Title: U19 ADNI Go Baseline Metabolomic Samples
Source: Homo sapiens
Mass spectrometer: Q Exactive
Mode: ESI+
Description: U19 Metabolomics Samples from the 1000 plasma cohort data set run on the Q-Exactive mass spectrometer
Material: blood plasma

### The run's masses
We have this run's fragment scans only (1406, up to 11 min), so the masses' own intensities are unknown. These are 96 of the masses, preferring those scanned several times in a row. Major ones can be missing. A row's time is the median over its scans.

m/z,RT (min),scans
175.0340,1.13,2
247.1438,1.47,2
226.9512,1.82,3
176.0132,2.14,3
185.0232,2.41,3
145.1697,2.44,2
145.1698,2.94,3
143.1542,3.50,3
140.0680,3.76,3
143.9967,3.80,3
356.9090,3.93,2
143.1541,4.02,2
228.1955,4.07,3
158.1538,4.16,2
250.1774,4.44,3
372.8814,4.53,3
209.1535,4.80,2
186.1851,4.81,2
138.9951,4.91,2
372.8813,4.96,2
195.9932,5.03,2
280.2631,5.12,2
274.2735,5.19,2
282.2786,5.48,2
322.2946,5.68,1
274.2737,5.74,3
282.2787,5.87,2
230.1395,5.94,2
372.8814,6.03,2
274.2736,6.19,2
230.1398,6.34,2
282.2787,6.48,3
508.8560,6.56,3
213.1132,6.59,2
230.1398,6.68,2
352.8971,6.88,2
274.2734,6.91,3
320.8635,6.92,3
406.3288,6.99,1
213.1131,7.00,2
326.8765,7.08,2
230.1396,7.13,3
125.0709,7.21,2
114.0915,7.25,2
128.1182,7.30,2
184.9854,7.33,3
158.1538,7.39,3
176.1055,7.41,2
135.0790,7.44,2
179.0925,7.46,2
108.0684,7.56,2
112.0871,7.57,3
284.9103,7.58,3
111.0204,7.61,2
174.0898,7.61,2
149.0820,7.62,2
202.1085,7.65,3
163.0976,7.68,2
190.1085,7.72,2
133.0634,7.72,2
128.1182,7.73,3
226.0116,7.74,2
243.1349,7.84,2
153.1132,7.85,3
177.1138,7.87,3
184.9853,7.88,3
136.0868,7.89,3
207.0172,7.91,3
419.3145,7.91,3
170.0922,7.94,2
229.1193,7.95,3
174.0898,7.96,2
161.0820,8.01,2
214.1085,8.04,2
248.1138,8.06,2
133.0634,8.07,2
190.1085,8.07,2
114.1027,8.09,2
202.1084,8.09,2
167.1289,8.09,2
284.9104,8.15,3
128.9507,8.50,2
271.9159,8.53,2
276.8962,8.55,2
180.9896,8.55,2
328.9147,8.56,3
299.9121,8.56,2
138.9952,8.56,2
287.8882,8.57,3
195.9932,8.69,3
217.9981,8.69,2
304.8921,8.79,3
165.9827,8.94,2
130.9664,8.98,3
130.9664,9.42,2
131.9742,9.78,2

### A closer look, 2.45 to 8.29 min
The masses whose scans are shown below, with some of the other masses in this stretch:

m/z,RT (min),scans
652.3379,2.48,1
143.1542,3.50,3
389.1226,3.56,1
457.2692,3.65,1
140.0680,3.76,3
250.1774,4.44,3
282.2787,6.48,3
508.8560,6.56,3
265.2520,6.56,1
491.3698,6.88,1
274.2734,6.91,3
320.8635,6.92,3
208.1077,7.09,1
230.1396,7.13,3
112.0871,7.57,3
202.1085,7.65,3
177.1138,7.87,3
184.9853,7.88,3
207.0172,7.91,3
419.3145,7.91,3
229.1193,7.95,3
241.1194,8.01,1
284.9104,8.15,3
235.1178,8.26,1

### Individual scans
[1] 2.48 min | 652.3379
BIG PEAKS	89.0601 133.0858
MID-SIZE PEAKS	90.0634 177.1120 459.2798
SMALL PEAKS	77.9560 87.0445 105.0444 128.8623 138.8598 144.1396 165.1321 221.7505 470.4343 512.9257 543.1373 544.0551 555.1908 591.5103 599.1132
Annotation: Tentative formulas, best first: C26H54NO17+ 0.52. The first would be C26H50O17 as [M+NH4]+. Assuming C26H54NO17+: fragments: 459.2798 C20H43O11+, 177.1120 C8H17O4+, 133.0858 C6H13O3+, 89.0601 C4H9O2+, 87.0445 C4H7O2+.

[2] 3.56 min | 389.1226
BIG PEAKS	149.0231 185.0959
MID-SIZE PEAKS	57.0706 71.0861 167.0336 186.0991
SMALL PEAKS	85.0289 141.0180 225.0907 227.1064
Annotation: Tentatively Naproxen Glucuronide, COc1ccc2cc(C(C)C(=O)OC3OC(C(=O)O)C(O)C(O)C3O)ccc2c1 or a related isomer (C20H22O9, [M+H-H2O]+).
Peaks:
m/z 57.0706 C4H9+
m/z 71.0861 C5H11+
m/z 85.0289 C4H5O2+
m/z 149.0231 C8H5O3+
m/z 167.0336 C8H7O4+
m/z 185.0959 C13H13O+

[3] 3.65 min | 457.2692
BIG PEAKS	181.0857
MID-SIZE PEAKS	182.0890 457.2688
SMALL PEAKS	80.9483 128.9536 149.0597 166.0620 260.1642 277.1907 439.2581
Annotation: C26H37N2O5+; most likely C26H36N2O5 as [M+H]+. No structure assigned.
Peaks:
m/z 149.0597 C9H9O2+
m/z 181.0857 C10H13O3+
m/z 457.2688 C26H37N2O5+ precursor

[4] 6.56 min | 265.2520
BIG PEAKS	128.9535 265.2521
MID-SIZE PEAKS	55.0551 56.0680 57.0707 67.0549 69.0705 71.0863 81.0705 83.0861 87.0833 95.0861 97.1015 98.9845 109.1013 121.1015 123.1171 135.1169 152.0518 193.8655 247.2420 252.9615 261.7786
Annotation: Composition C18H33O+; not identified further.
Peaks:
m/z 55.0551 C4H7+
m/z 57.0707 C4H9+
m/z 67.0549 C5H7+ (C13H26O lost)
m/z 69.0705 C5H9+ (C13H24O lost)
m/z 71.0863 C5H11+ (C13H22O lost)
m/z 81.0705 C6H9+ (C12H24O lost)
m/z 83.0861 C6H11+ (C12H22O lost)
m/z 95.0861 C7H11+ (C11H22O lost)
m/z 97.1015 C7H13+ (C11H20O lost)
m/z 109.1013 C8H13+ (C10H20O lost)
m/z 121.1015 C9H13+ (C9H20O lost)
m/z 123.1171 C9H15+ (C9H18O lost)
m/z 135.1169 C10H15+ (C8H18O lost)
m/z 247.2420 C18H31+ (H2O lost)
m/z 265.2521 C18H33O+ precursor

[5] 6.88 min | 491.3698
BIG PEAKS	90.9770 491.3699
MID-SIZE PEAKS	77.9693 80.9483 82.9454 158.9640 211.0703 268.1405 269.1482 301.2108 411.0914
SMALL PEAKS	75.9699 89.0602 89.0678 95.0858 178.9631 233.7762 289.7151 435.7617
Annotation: Fragments with one fitting formula: 95.0858 C7H11+, 89.0602 C4H9O2+.

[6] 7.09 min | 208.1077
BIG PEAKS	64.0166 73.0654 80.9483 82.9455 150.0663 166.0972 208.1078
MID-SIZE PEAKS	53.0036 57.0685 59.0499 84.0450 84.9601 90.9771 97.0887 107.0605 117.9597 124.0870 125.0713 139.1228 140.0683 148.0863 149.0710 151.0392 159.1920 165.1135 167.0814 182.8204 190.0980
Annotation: Best ion formula, uncertain: C10H14N3O2+.
Peaks:
m/z 59.0499 C3H7O+ (C7H7N3O lost)
m/z 73.0654 C4H9O+ (C6H5N3O lost)
m/z 84.0450 C4H6NO+ (C6H8N2O lost)
m/z 107.0605 C6H7N2+ (C4H7NO2 lost)
m/z 124.0870 C6H10N3+ (C4H4O2 lost)
m/z 125.0713 C6H9N2O+ (C4H5NO lost)
m/z 148.0863 C8H10N3+ (C2H4O2 lost)
m/z 149.0710 C8H9N2O+ (C2H5NO lost)
m/z 150.0663 C7H8N3O+ (C3H6O lost)
m/z 166.0972 C8H12N3O+ (C2H2O lost)
m/z 167.0814 C8H11N2O2+ (C2H3N lost)
m/z 190.0980 C10H12N3O+ (H2O lost)
m/z 208.1078 C10H14N3O2+ precursor

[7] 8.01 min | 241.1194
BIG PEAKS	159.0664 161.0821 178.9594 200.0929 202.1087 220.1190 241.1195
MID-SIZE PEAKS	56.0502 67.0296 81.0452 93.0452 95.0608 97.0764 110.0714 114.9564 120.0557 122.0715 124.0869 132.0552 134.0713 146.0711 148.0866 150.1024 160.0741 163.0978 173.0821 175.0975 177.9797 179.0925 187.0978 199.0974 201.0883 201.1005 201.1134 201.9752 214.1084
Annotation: Neutral losses: HCN to 214.1084. Fragments with one fitting formula: 173.0821 C9H9N4+, 161.0821 C8H9N4+, 159.0664 C8H7N4+, 150.1024 C8H12N3+, 148.0866 C8H10N3+, 146.0711 C8H8N3+, 134.0713 C7H8N3+, 132.0552 C7H6N3+, 122.0715 C6H8N3+, 120.0557 C6H6N3+, 97.0764 C5H9N2+, 95.0608 C5H7N2+, 93.0452 C5H5N2+.

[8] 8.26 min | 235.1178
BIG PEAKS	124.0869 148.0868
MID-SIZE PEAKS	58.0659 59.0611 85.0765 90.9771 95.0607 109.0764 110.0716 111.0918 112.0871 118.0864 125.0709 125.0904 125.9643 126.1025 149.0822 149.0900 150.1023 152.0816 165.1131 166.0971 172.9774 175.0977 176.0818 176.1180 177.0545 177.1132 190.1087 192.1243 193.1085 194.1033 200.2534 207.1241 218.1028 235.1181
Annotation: Best ion formula, uncertain: C11H15N4O2+.
Peaks:
m/z 58.0659 C3H8N+ (C8H7N3O2 lost)
m/z 59.0611 C2H7N2+ (C9H8N2O2 lost)
m/z 85.0765 C4H9N2+ (C7H6N2O2 lost)
m/z 95.0607 C5H7N2+ (C6H8N2O2 lost)
m/z 109.0764 C6H9N2+ (C5H6N2O2 lost)
m/z 110.0716 C5H8N3+ (C6H7NO2 lost)
m/z 111.0918 C6H11N2+ (C5H4N2O2 lost)
m/z 112.0871 C5H10N3+ (C6H5NO2 lost)
m/z 118.0864 C5H12NO2+ (C6H3N3 lost)
m/z 124.0869 C6H10N3+ (C5H5NO2 lost)
m/z 125.0709 C6H9N2O+ (C5H6N2O lost)
m/z 126.1025 C6H12N3+ (C5H3NO2 lost)
m/z 148.0868 C8H10N3+ (C3H5NO2 lost)
m/z 149.0822 C7H9N4+ (C4H6O2 lost)
m/z 150.1023 C8H12N3+ (C3H3NO2 lost)
m/z 152.0816 C7H10N3O+ (C4H5NO lost)
m/z 165.1131 C8H13N4+ (C3H2O2 lost)
m/z 166.0971 C8H12N3O+ (C3H3NO lost)
m/z 175.0977 C9H11N4+ (C2H4O2 lost)
m/z 176.0818 C9H10N3O+ (C2H5NO lost)
m/z 176.1180 C10H14N3+ (CHNO2 lost)
m/z 193.1085 C9H13N4O+ (C2H2O lost)
m/z 207.1241 C10H15N4O+ (CO lost)
m/z 235.1181 C11H15N4O2+ precursor

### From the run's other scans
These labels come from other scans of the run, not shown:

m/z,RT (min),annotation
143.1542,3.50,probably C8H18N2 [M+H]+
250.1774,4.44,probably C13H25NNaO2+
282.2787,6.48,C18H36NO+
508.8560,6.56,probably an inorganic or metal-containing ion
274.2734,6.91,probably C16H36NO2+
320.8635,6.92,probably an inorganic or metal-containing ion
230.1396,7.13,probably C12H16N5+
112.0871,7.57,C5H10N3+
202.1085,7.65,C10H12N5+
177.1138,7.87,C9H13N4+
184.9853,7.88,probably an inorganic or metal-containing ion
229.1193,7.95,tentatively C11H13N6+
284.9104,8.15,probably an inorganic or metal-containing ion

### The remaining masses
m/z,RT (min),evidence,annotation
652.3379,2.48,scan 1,not assigned
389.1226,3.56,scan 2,"tentatively Naproxen Glucuronide or an isomer, C20H22O9 [M+H-H2O]+"
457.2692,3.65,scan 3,probably C26H36N2O5 [M+H]+
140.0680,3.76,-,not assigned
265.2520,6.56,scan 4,C18H33O+
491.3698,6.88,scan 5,not assigned
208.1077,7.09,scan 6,tentatively C10H14N3O2+
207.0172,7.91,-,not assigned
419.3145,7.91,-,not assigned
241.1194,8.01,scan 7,not assigned
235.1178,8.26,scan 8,tentatively C11H15N4O2+